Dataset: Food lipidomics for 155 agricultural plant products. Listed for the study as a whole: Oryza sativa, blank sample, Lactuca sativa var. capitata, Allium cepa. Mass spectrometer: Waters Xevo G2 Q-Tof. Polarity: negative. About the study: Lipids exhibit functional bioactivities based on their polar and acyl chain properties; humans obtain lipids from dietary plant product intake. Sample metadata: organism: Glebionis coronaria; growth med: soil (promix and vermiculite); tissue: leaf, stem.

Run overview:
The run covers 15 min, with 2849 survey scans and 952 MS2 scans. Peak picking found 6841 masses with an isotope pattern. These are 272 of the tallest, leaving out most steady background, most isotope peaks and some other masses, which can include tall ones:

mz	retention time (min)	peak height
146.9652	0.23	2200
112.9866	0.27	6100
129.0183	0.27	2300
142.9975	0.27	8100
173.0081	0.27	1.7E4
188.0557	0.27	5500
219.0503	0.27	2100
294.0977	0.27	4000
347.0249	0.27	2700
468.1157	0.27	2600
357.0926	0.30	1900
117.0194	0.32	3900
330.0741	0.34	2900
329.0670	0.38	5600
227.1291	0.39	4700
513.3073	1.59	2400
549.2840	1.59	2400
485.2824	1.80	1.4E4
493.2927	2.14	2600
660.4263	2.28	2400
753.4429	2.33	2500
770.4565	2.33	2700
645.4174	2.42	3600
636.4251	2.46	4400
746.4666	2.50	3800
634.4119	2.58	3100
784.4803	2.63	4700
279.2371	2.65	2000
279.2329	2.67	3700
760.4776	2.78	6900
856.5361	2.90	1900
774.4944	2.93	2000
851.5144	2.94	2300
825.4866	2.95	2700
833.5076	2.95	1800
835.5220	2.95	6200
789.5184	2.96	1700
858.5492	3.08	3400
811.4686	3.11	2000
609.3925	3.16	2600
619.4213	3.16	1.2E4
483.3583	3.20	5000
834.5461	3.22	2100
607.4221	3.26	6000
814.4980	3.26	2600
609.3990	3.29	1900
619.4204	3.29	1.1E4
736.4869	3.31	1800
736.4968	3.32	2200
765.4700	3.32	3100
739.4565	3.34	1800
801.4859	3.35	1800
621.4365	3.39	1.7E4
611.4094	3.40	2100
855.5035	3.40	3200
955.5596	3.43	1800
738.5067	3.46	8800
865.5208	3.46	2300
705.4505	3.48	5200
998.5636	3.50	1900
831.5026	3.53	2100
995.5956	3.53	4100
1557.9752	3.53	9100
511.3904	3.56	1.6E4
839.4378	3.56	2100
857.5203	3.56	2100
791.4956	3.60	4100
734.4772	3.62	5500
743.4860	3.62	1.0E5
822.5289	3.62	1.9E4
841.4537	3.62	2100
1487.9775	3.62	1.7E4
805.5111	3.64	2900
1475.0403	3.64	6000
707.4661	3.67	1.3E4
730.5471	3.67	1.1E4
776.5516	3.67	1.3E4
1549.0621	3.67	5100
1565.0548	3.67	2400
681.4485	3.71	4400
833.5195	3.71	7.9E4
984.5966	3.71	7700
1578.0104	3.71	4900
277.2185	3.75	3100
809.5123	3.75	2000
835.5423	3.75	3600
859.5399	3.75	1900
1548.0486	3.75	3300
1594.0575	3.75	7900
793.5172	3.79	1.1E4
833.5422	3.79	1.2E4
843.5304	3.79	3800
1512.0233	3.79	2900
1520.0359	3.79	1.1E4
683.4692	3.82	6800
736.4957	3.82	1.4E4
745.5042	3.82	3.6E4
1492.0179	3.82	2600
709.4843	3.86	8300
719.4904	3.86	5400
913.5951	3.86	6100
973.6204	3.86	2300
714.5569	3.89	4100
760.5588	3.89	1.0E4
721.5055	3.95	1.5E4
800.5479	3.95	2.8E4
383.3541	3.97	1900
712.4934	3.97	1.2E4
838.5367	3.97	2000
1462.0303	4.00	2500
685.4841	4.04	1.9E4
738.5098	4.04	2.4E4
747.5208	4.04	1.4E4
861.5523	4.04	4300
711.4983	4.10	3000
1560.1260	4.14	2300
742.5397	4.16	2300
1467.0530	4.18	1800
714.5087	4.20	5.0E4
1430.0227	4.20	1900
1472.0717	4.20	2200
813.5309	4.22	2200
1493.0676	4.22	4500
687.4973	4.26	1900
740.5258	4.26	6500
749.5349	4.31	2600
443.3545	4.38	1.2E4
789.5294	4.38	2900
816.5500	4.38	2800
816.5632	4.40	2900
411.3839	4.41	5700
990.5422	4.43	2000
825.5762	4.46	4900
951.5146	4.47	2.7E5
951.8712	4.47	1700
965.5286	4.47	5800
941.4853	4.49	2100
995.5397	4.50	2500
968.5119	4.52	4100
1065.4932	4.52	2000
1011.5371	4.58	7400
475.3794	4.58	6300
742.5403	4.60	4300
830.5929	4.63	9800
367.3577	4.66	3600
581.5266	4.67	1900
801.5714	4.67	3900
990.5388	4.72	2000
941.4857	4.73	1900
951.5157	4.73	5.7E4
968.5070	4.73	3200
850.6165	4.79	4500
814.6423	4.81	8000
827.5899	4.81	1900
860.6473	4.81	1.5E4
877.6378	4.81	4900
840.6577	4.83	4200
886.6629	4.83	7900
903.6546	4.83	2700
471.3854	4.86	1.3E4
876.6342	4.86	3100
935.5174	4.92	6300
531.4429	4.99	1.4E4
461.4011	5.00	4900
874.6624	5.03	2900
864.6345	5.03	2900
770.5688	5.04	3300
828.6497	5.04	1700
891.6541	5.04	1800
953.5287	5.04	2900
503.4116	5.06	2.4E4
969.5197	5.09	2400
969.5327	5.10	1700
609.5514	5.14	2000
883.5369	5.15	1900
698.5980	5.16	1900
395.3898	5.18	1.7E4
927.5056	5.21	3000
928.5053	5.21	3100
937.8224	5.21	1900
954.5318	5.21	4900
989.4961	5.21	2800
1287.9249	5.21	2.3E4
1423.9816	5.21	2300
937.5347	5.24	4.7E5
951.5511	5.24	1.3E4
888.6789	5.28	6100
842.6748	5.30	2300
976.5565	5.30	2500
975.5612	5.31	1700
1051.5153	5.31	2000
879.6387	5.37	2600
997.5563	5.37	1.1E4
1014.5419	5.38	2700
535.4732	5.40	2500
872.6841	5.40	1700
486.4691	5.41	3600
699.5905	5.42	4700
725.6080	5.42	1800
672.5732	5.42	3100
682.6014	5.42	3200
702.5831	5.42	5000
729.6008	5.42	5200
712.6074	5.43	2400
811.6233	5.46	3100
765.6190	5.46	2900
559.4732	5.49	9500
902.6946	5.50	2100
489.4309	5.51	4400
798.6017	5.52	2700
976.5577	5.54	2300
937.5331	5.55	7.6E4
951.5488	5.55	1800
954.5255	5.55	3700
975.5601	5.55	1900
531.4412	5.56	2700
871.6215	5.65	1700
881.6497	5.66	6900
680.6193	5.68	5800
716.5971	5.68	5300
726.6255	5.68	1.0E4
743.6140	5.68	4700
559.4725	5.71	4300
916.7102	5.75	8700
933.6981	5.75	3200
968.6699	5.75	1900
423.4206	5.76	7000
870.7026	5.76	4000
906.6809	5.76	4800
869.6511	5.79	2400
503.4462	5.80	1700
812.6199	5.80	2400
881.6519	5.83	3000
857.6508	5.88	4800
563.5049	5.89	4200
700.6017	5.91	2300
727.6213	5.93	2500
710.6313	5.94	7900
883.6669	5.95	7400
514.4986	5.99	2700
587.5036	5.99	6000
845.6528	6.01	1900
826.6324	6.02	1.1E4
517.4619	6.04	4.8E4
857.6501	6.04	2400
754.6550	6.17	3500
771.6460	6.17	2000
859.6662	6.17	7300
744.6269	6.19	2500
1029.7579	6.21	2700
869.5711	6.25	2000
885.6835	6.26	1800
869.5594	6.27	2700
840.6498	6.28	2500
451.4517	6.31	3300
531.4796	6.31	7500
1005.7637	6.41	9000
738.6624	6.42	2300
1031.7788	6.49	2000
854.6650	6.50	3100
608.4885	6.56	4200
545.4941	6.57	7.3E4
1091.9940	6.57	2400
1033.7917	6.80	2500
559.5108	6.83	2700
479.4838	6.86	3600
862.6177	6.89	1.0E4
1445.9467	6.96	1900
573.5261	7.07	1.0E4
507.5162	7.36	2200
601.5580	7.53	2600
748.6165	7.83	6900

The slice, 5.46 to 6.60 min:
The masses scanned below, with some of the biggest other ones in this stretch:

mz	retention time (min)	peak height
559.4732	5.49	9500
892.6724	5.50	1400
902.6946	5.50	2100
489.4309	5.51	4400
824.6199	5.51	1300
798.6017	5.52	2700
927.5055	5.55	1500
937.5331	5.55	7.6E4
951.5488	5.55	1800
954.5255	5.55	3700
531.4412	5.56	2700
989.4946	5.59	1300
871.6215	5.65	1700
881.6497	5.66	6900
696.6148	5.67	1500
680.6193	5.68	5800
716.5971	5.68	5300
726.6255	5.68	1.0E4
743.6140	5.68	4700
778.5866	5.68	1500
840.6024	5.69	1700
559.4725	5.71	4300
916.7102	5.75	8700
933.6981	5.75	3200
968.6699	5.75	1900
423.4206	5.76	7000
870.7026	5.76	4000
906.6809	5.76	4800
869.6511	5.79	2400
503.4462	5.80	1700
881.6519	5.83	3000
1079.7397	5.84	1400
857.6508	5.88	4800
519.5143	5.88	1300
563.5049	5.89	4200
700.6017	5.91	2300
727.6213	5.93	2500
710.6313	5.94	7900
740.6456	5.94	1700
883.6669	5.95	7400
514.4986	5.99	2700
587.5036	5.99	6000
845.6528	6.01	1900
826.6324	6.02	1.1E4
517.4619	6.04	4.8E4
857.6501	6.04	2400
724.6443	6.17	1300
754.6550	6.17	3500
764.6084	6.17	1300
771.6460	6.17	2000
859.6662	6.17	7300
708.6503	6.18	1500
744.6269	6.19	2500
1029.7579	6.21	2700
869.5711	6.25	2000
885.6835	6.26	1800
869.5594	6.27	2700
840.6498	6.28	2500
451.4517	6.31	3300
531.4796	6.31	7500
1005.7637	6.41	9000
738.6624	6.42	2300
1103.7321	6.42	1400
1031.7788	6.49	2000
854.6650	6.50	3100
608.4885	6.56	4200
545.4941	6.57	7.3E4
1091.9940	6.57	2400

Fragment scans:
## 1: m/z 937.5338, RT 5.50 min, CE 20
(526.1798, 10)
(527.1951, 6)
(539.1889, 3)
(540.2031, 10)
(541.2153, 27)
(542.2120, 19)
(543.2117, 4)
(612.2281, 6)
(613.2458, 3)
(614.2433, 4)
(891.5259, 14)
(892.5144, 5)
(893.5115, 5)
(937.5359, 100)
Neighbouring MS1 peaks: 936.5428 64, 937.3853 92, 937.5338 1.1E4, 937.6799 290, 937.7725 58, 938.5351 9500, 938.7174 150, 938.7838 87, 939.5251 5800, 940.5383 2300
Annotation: Precursor loses CH3NO to 892.5144, CH2O2 to 891.5259.

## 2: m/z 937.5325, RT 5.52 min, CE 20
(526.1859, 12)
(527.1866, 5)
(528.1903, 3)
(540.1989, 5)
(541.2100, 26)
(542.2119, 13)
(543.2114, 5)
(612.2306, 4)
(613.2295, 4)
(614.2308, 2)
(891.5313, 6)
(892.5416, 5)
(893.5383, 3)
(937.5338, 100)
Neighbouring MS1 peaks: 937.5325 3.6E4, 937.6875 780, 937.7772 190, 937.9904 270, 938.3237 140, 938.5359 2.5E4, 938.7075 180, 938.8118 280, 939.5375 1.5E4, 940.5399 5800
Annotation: Precursor loses CO2 to 893.5383, CH2O2 to 891.5313.

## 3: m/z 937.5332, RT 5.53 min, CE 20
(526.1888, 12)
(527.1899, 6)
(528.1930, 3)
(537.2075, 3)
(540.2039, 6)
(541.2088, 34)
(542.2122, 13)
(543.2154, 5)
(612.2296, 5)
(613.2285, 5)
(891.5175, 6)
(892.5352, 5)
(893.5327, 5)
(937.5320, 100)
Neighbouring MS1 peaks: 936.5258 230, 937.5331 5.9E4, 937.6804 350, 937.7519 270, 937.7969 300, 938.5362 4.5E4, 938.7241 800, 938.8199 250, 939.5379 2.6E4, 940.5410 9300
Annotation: Precursor loses CO2 to 893.5327, CH2O2 to 891.5175.

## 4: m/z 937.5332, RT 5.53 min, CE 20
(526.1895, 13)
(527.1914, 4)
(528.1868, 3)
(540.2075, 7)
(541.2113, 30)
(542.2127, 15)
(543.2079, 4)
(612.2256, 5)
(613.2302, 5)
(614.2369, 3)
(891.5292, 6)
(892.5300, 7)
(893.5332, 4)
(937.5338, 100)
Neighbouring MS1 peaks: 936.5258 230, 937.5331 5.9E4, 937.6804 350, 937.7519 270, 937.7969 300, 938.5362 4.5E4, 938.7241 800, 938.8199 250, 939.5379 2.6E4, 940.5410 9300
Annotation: Precursor loses CO2 to 893.5332, CH2O2 to 891.5292.

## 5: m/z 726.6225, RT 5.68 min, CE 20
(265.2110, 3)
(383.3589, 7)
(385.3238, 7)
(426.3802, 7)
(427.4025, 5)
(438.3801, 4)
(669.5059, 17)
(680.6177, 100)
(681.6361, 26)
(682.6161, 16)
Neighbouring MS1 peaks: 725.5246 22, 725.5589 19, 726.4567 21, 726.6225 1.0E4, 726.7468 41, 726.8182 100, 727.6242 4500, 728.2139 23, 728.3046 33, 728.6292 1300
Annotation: The ion is C43H84NO7-. (p = 1.00). Likely class: Sphingolipids.
Peaks:
  680.6177 C42H82NO5- (loss of CH2O2)

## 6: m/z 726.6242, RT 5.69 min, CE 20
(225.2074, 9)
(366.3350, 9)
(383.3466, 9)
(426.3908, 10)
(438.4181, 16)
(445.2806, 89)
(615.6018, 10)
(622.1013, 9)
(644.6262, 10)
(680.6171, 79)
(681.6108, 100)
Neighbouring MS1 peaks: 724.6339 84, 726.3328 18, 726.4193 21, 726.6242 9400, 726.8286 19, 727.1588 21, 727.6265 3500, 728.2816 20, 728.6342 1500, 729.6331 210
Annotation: The ion is C43H84NO7-. (p = 0.90).
Peaks:
  681.6108 C42H81O6- (loss of CH3NO)
  680.6171 C42H82NO5- (loss of CH2O2)
  644.6262 C39H82NO5- (loss of C4H2O2)
  615.6018 C42H79O2-
  426.3908 C26H52NO3-
  366.3350 C23H44NO2-

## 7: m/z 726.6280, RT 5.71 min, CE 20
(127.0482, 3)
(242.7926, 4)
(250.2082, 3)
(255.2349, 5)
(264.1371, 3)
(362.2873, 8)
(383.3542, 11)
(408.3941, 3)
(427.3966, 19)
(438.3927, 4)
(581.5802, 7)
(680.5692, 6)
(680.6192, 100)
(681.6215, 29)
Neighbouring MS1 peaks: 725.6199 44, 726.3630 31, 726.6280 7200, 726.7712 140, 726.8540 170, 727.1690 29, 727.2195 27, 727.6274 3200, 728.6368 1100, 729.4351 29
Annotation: The ion is C43H84NO7-. (p = 1.00). Likely class: Sphingolipids.
Peaks:
  680.6192 C42H82NO5- (loss of CH2O2)
  581.5802 C38H77O3-
  438.3927 C27H52NO3-
  383.3542 C24H47O3-
  255.2349 C16H31O2-

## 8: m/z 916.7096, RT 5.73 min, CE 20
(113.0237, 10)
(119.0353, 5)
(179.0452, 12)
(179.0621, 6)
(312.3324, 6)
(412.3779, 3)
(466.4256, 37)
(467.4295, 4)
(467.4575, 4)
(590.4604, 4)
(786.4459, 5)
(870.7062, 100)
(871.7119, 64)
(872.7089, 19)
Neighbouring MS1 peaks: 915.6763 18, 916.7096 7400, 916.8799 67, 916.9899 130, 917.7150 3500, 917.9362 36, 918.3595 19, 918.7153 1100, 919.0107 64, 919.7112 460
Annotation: The ion is C51H98NO12-. (p = 0.92). Likely class: Sphingolipids.
Peaks:
  870.7062 C50H96NO10- (loss of CH2O2)
  590.4604 C32H64NO8-
  467.4575 C34H59-
  466.4256 C29H56NO3-
  119.0353 C4H7O4-
  113.0237 C5H5O3-

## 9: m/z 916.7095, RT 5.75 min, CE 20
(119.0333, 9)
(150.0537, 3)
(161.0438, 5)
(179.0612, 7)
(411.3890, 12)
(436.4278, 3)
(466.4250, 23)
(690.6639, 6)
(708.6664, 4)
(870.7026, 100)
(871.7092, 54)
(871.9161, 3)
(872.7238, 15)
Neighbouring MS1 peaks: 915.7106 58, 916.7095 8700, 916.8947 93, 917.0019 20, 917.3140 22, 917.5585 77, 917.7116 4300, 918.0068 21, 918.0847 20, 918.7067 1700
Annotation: The ion is C51H98NO12-. (p = 1.00). Likely class: Sphingolipids.
Peaks:
  872.7238 C50H98NO10- (loss of CO2)
  870.7026 C50H96NO10- (loss of CH2O2)
  466.4250 C29H56NO3-
  161.0438 C6H9O5-
  119.0333 C4H7O4-

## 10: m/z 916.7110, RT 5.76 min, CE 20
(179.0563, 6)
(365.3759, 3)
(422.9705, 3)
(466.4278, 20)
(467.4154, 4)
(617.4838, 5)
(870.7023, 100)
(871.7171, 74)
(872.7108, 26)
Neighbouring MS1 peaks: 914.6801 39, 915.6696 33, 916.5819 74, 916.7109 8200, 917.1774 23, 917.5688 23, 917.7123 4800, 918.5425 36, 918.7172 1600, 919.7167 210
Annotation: The ion is C51H98NO12-. (p = 1.00). Likely class: Sphingolipids.
Peaks:
  872.7108 C50H98NO10- (loss of CO2)
  870.7023 C50H96NO10- (loss of CH2O2)
  466.4278 C29H56NO3-
  179.0563 C6H11O6-

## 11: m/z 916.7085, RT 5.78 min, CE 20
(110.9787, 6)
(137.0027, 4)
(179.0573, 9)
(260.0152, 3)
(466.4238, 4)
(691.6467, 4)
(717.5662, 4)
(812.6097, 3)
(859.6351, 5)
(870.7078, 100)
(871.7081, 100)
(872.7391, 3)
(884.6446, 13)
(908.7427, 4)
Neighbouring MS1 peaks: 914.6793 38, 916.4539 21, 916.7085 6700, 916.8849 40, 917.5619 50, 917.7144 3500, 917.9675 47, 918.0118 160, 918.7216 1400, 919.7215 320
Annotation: The ion is C51H98NO12-. (p = 0.99).
Peaks:
  870.7078 C50H96NO10- (loss of CH2O2)
  179.0573 C6H11O6-

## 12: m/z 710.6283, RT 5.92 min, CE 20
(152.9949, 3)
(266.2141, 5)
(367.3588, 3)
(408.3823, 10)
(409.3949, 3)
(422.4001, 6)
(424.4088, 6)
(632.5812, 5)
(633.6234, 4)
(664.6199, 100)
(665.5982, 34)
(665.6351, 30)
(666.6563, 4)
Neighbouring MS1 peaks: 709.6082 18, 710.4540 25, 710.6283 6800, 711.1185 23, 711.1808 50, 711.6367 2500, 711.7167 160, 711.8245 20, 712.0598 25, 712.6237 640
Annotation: The ion is C43H84NO6-. (p = 0.92). Likely class: Sphingolipids.
Peaks:
  664.6199 C42H82NO4- (loss of CH2O2)
  632.5812 C37H78NO6- (loss of C6H6)
  422.4001 C27H52NO2-
  408.3823 C26H50NO2-
  266.2141 C16H28NO2-

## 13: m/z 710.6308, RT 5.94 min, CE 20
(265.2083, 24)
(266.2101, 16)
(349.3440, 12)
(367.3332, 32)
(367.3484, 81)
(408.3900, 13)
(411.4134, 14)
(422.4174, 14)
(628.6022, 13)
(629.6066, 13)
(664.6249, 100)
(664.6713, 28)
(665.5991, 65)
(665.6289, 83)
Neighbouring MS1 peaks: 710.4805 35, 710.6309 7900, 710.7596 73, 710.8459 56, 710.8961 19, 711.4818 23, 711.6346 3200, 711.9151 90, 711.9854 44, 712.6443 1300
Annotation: The ion is C43H84NO6-. (p = 0.98). Likely class: Sphingolipids.
Peaks:
  664.6249 C42H82NO4- (loss of CH2O2)
  629.6066 C39H81O5- (loss of C4H3NO)
  628.6022 C42H78NO2-
  367.3332 C27H43-
  349.3440 C24H45O-
  266.2101 C16H28NO2-

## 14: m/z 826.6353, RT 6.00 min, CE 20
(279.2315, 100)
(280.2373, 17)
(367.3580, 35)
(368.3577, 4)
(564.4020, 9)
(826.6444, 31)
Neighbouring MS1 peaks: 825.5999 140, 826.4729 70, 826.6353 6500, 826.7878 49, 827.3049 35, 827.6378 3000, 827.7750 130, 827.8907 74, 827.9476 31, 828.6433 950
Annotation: Level 3: PE 18:2_24:0 | C47H90NO8P | [M-H]-. Chain lengths come from the fragments; sn-positions and double-bond positions are open.
Peaks:
  564.4020 C29H59NO7P-
  367.3580 C24H47O2-
  279.2315 C18H31O2-

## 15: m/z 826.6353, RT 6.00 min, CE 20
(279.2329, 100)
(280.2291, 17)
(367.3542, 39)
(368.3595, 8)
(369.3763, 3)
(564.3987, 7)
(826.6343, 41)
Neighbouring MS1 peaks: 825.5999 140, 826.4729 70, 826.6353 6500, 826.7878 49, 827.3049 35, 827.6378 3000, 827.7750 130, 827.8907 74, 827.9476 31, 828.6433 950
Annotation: Lipid: PE 18:2_24:0 (C47H90NO8P, [M-H]-).
Peaks:
  826.6343 C47H89NO8P- (precursor)
  564.3987 C29H59NO7P-
  367.3542 C24H47O2-
  280.2291 C17H30NO2-
  279.2329 C18H31O2-

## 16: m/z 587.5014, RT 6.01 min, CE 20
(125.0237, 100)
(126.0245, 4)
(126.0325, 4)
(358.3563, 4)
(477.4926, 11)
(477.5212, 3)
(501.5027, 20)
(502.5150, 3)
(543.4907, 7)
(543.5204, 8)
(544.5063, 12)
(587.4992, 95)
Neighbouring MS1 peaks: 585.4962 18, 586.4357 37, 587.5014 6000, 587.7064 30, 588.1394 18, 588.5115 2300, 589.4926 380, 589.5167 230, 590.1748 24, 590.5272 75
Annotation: Ion C38H67O4-, likely [M-H]- of C38H68O4; structure open. (p = 0.95).
Peaks:
  587.4992 C38H67O4- (precursor)
  543.5204 C37H67O2- (loss of CO2)
  501.5027 C35H65O- (loss of C3H2O3)
  125.0237 C6H5O3-
Structure candidates for C38H68O4 [M-H]-, most likely first:
  CCCCCCCCCCCCCCCCCCCCCCCCCCCCCCCC(=O)c1c(O)cc(O)cc1O (in silico), p=0.10
  something else, p=0.90

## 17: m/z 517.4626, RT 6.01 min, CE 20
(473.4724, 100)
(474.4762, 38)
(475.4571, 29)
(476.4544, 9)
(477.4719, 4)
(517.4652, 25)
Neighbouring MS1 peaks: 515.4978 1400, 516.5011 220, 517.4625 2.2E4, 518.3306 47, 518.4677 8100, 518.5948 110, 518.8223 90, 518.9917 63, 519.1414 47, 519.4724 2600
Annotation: Ion C34H61O3-, likely [M-H]- of C34H62O3; structure open. (p = 0.99). Likely class: Pyrans.
Peaks:
  517.4652 C34H61O3- (precursor)
  475.4571 C32H59O2- (loss of C2H2O)
  473.4724 C33H61O- (loss of CO2)
Structure candidates for C34H62O3 [M-H]-, most likely first:
  CCCCCCCCCCCCCCCCCCCCCCCCCCCCCc1cc(O)cc(=O)o1 (in silico), p=0.13
  CCCCCCCCCCCCCCCCCCCCCCCCCCC(C)Cc1cc(O)cc(=O)o1 (in silico), p=0.03
  something else, p=0.84

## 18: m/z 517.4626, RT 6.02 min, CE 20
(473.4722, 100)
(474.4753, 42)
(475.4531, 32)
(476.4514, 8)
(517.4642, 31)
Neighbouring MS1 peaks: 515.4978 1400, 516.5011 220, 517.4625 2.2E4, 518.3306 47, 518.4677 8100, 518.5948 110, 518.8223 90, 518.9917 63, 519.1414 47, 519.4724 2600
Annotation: Ion C34H61O3-, likely [M-H]- of C34H62O3; structure open. (p = 0.99). Likely class: Pyrans.
Peaks:
  517.4642 C34H61O3- (precursor)
  475.4531 C32H59O2- (loss of C2H2O)
  473.4722 C33H61O- (loss of CO2)
Structure candidates for C34H62O3 [M-H]-, most likely first:
  CCCCCCCCCCCCCCCCCCCCCCCCCCCCCc1cc(O)cc(=O)o1 (in silico), p=0.13
  CCCCCCCCCCCCCCCCCCCCCCCCCCC(C)Cc1cc(O)cc(=O)o1 (in silico), p=0.03
  something else, p=0.84

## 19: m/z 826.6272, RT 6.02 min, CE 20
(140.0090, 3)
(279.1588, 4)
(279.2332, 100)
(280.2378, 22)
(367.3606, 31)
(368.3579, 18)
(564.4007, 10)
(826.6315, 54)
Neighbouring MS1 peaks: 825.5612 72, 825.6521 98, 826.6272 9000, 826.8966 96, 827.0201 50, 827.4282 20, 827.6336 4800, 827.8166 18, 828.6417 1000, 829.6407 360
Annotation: Ion C47H89NO8P-, likely [M-H]- of C47H90NO8P; structure open. (p = 1.00). Likely class: Glycerophospholipids.
Peaks:
  826.6315 C47H89NO8P- (precursor)
  564.4007 C29H59NO7P-
  367.3606 C24H47O2-
  279.2332 C18H31O2-
  279.1588 C16H23O4-

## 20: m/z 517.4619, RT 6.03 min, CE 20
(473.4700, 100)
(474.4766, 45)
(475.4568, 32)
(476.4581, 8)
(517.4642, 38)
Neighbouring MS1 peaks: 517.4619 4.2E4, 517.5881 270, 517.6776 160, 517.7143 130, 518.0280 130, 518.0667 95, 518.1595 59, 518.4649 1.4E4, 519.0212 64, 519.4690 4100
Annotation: Ion C34H61O3-, likely [M-H]- of C34H62O3; structure open. (p = 0.99). Likely class: Pyrans.
Peaks:
  517.4642 C34H61O3- (precursor)
  475.4568 C32H59O2- (loss of C2H2O)
  473.4700 C33H61O- (loss of CO2)
Structure candidates for C34H62O3 [M-H]-, most likely first:
  CCCCCCCCCCCCCCCCCCCCCCCCCCCCCc1cc(O)cc(=O)o1 (in silico), p=0.13
  CCCCCCCCCCCCCCCCCCCCCCCCCCC(C)Cc1cc(O)cc(=O)o1 (in silico), p=0.03
  something else, p=0.84

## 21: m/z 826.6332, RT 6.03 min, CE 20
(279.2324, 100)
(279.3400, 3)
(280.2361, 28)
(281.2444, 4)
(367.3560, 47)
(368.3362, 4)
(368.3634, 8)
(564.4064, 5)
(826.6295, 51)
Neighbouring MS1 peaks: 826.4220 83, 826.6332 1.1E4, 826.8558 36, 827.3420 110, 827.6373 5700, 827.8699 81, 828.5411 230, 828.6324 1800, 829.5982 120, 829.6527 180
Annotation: phosphatidylethanolamine; PE 18:2_24:0; C47H90NO8P; [M-H]-. Chain lengths come from the fragments; sn-positions and double-bond positions are open.
Peaks:
  826.6295 C47H89NO8P- (precursor)
  564.4064 C29H59NO7P-
  368.3362 C26H42N-
  367.3560 C24H47O2-
  279.2324 C18H31O2-

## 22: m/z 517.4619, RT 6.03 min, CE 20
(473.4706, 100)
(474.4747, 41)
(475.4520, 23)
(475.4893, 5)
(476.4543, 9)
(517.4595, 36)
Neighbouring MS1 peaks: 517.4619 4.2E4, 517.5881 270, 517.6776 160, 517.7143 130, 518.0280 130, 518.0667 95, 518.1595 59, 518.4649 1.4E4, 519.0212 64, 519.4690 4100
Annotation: Ion C34H61O3-, likely [M-H]- of C34H62O3; structure open. (p = 0.99). Likely class: Pyrans.
Peaks:
  517.4595 C34H61O3- (precursor)
  475.4520 C32H59O2- (loss of C2H2O)
  473.4706 C33H61O- (loss of CO2)
Structure candidates for C34H62O3 [M-H]-, most likely first:
  CCCCCCCCCCCCCCCCCCCCCCCCCCCCCc1cc(O)cc(=O)o1 (in silico), p=0.13
  CCCCCCCCCCCCCCCCCCCCCCCCCCC(C)Cc1cc(O)cc(=O)o1 (in silico), p=0.03
  something else, p=0.84

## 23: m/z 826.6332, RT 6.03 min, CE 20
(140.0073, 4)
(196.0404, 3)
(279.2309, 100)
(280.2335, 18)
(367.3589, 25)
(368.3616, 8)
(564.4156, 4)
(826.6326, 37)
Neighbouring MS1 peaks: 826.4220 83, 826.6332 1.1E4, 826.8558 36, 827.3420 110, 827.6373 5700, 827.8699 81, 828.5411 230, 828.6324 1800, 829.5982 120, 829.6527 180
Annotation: PE 18:2_24:0, C47H90NO8P, [M-H]-; phosphatidylethanolamine by its class-specific fragments. Double-bond positions are not determined.
Peaks:
  826.6326 C47H89NO8P- (precursor)
  564.4156 C33H59NO4P-
  367.3589 C24H47O2-
  279.2309 C18H31O2-

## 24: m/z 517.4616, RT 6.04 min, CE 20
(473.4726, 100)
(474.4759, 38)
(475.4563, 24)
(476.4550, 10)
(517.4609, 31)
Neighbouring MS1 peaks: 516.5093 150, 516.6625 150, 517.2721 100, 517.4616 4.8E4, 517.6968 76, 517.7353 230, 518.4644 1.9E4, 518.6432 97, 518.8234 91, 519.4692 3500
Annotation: Ion C34H61O3-, likely [M-H]- of C34H62O3; structure open. (p = 0.99).
Peaks:
  517.4609 C34H61O3- (precursor)
  475.4563 C32H59O2- (loss of C2H2O)
  473.4726 C33H61O- (loss of CO2)
Structure candidates for C34H62O3 [M-H]-, most likely first:
  CCCCCCCCCCCCCCCCCCCCCCCCCCCCCc1cc(O)cc(=O)o1 (in silico), p=0.13
  CCCCCCCCCCCCCCCCCCCCCCCCCCC(C)Cc1cc(O)cc(=O)o1 (in silico), p=0.03
  something else, p=0.84

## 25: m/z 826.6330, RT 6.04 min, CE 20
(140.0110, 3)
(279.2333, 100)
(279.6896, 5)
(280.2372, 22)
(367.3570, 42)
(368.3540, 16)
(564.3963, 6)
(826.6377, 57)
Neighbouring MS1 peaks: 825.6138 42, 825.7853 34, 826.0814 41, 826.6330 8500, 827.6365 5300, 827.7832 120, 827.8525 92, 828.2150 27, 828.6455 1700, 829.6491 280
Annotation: PE 18:2_24:0, C47H90NO8P, [M-H]-; phosphatidylethanolamine by its class-specific fragments. Chain lengths come from the fragments; sn-positions and double-bond positions are open.
Peaks:
  826.6377 C47H89NO8P- (precursor)
  368.3540 C23H46NO2-
  367.3570 C24H47O2-
  279.2333 C18H31O2-

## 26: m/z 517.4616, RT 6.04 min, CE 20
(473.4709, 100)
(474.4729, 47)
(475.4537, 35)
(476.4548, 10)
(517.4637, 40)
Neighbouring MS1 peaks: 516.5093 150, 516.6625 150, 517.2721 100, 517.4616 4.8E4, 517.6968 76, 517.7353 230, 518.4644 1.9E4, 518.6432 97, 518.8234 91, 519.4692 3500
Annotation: Ion C34H61O3-, likely [M-H]- of C34H62O3; structure open. (p = 0.99). Likely class: Pyrans.
Peaks:
  517.4637 C34H61O3- (precursor)
  475.4537 C32H59O2- (loss of C2H2O)
  473.4709 C33H61O- (loss of CO2)
Structure candidates for C34H62O3 [M-H]-, most likely first:
  CCCCCCCCCCCCCCCCCCCCCCCCCCCCCc1cc(O)cc(=O)o1 (in silico), p=0.13
  CCCCCCCCCCCCCCCCCCCCCCCCCCC(C)Cc1cc(O)cc(=O)o1 (in silico), p=0.03
  something else, p=0.84

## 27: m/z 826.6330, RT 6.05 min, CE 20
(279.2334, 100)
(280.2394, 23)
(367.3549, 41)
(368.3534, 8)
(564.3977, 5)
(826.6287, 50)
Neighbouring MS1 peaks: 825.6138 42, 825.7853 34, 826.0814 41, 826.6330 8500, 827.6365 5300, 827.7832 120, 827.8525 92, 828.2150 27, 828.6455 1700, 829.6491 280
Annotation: Lipid: PE 18:2_24:0 (C47H90NO8P, [M-H]-).
Peaks:
  826.6287 C47H89NO8P- (precursor)
  564.3977 C29H59NO7P-
  368.3534 C23H46NO2-
  367.3549 C24H47O2-
  279.2334 C18H31O2-

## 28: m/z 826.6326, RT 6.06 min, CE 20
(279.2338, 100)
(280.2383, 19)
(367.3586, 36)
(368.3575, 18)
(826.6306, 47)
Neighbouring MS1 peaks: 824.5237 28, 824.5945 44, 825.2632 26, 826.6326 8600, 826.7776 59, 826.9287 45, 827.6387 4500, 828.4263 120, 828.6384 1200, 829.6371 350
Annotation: Ion C47H89NO8P-, likely [M-H]- of C47H90NO8P; structure open. (p = 1.00).
Peaks:
  826.6306 C47H89NO8P- (precursor)
  367.3586 C24H47O2-
  279.2338 C18H31O2-

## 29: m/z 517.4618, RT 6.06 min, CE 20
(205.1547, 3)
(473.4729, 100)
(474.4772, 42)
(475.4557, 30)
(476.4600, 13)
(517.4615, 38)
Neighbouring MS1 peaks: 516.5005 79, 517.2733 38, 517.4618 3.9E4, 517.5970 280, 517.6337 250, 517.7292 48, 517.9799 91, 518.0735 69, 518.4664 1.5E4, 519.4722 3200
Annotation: Ion C34H61O3-, likely [M-H]- of C34H62O3; structure open. (p = 0.99). Likely class: Pyrans.
Peaks:
  517.4615 C34H61O3- (precursor)
  475.4557 C32H59O2- (loss of C2H2O)
  473.4729 C33H61O- (loss of CO2)
Structure candidates for C34H62O3 [M-H]-, most likely first:
  CCCCCCCCCCCCCCCCCCCCCCCCCCCCCc1cc(O)cc(=O)o1 (in silico), p=0.13
  CCCCCCCCCCCCCCCCCCCCCCCCCCC(C)Cc1cc(O)cc(=O)o1 (in silico), p=0.03
  something else, p=0.84

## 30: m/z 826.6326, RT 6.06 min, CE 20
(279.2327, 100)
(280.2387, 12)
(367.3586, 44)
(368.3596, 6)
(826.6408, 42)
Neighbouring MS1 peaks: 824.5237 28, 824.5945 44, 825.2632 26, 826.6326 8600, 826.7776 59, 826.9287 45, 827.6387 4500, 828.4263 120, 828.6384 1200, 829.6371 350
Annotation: Lipid: PE 18:2_24:0 (C47H90NO8P, [M-H]-). Double-bond positions are not determined.
Peaks:
  826.6408 C47H89NO8P- (precursor)
  367.3586 C24H47O2-
  279.2327 C18H31O2-

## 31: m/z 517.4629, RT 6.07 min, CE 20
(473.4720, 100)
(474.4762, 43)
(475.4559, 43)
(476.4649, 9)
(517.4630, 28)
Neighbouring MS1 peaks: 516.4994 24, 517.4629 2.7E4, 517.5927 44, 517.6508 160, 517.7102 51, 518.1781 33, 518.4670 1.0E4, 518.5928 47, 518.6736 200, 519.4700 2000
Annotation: Ion C34H61O3-, likely [M-H]- of C34H62O3; structure open. (p = 0.99). Likely class: Pyrans.
Peaks:
  517.4630 C34H61O3- (precursor)
  475.4559 C32H59O2- (loss of C2H2O)
  473.4720 C33H61O- (loss of CO2)
Structure candidates for C34H62O3 [M-H]-, most likely first:
  CCCCCCCCCCCCCCCCCCCCCCCCCCCCCc1cc(O)cc(=O)o1 (in silico), p=0.13
  CCCCCCCCCCCCCCCCCCCCCCCCCCC(C)Cc1cc(O)cc(=O)o1 (in silico), p=0.03
  something else, p=0.84

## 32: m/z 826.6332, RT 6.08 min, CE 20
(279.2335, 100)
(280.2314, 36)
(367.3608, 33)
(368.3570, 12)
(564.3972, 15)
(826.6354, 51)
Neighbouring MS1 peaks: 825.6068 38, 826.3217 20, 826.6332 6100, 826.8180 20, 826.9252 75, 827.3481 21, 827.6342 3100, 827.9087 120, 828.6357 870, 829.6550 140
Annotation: Ion C47H89NO8P-, likely [M-H]- of C47H90NO8P; structure open. (p = 1.00).
Peaks:
  826.6354 C47H89NO8P- (precursor)
  564.3972 C29H59NO7P-
  367.3608 C24H47O2-
  279.2335 C18H31O2-

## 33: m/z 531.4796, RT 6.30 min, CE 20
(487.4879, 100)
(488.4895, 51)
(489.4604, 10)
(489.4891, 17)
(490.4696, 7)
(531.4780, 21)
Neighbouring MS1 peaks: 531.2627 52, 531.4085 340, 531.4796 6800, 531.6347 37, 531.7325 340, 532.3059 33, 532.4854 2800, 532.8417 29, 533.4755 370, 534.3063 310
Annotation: Ion C35H63O3-, likely [M-H]- of C35H64O3; structure open. (p = 0.95).
Peaks:
  531.4780 C35H63O3- (precursor)
  487.4879 C34H63O- (loss of CO2)
Structure candidates for C35H64O3 [M-H]-, most likely first:
  CCCCCCCCCCCCCCCCCCCCCCCCCCCCCCc1cc(O)cc(=O)o1 (in silico), p=0.14
  something else, p=0.86

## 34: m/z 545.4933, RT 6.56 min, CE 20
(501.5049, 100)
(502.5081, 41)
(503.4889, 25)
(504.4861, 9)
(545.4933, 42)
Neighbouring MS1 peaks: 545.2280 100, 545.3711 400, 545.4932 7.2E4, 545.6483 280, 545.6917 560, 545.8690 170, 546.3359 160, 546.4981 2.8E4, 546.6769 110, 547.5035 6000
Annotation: Ion C36H65O3-, likely [M-H]- of C36H66O3; structure open. (p = 0.98). Likely class: Pyrans.
Peaks:
  545.4933 C36H65O3- (precursor)
  501.5049 C35H65O- (loss of CO2)
Structure candidates for C36H66O3 [M-H]-, most likely first:
  CCCCCCCCCCCCCCCCCCCCCCCCCCCCCCCc1cc(O)cc(=O)o1 (in silico), p=0.12
  something else, p=0.88

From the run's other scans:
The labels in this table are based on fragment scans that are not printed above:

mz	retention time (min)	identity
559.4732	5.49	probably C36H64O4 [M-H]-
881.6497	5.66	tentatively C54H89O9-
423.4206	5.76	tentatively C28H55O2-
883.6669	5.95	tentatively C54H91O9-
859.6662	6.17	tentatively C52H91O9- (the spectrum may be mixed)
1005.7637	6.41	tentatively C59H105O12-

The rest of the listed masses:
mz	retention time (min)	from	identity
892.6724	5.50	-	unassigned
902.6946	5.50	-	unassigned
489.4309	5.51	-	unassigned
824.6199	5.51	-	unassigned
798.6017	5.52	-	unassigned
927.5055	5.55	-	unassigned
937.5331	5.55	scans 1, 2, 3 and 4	unassigned
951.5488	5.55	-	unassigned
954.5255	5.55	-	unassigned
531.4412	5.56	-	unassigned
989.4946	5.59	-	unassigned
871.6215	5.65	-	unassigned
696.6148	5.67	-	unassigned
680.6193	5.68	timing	probably [M-H]- of the molecule that gives 726.6255 (C42H83NO5)
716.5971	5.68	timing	probably [M+Cl]- of the molecule that gives 726.6255 (C42H83NO5)
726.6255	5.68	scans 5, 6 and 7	C43H84NO7-, which with 680.6193, 716.5971 and 743.6140 fits [M+HCOO]- of C42H83NO5
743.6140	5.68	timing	probably [M+NO3]- of the molecule that gives 726.6255 (C42H83NO5)
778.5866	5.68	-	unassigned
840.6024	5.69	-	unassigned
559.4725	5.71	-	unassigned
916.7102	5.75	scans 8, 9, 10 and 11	C51H98NO12-, which with 870.7026, 906.6809 and 933.6981 fits [M+HCOO]- of C50H97NO10
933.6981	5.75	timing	probably [M+NO3]- of the molecule that gives 916.7102 (C50H97NO10)
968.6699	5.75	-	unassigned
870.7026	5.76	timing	probably [M-H]- of the molecule that gives 916.7102 (C50H97NO10)
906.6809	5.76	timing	probably [M+Cl]- of the molecule that gives 916.7102 (C50H97NO10)
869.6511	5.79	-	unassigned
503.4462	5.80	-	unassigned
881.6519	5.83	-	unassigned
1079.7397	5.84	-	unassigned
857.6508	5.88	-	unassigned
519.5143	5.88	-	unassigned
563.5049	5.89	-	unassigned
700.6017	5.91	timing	probably [M+Cl]- of the molecule that gives 710.6313 (C42H83NO4)
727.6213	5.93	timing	probably [M+NO3]- of the molecule that gives 710.6313 (C42H83NO4)
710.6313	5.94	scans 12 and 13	C43H84NO6-, which with 700.6017 and 727.6213 fits [M+HCOO]- of C42H83NO4
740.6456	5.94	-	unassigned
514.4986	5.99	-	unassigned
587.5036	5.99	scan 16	probably C38H68O4 [M-H]-
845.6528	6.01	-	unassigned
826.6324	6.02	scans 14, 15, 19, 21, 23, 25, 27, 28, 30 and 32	PE 18:2_24:0, C47H90NO8P [M-H]-
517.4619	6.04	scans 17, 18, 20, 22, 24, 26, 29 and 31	probably C34H62O3 [M-H]-
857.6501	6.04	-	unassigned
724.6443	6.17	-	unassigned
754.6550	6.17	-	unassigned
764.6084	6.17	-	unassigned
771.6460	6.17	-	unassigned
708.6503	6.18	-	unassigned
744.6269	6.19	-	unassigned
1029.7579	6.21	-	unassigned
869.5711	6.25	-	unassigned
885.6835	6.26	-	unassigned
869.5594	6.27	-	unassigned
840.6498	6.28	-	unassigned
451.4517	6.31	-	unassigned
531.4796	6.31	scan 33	probably C35H64O3 [M-H]-
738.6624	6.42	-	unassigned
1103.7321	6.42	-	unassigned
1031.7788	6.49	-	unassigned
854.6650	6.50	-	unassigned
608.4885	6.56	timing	probably [M+NO3]- of the molecule that gives 545.4941 (C36H66O3)
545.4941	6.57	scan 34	probably C36H66O3 [M-H]-
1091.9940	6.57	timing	probably [2M-H]- of the molecule that gives 545.4941 (C36H66O3)

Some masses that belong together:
- At 5.68 min, 4 masses probably come from one molecule, C42H83NO5: 726.6255 [M+HCOO]-, 680.6193 [M-H]-, 716.5971 [M+Cl]- and 743.6140 [M+NO3]-.
- At 5.75 min, 4 masses probably come from one molecule, C50H97NO10: 916.7102 [M+HCOO]-, 870.7026 [M-H]-, 906.6809 [M+Cl]- and 933.6981 [M+NO3]-.
- At 5.94 min, 3 masses probably come from one molecule, C42H83NO4: 710.6313 [M+HCOO]-, 700.6017 [M+Cl]- and 727.6213 [M+NO3]-.
- At 6.57 min, 3 masses probably come from one molecule, C36H66O3: 545.4941 [M-H]-, 608.4885 [M+NO3]- and 1091.9940 [2M-H]-.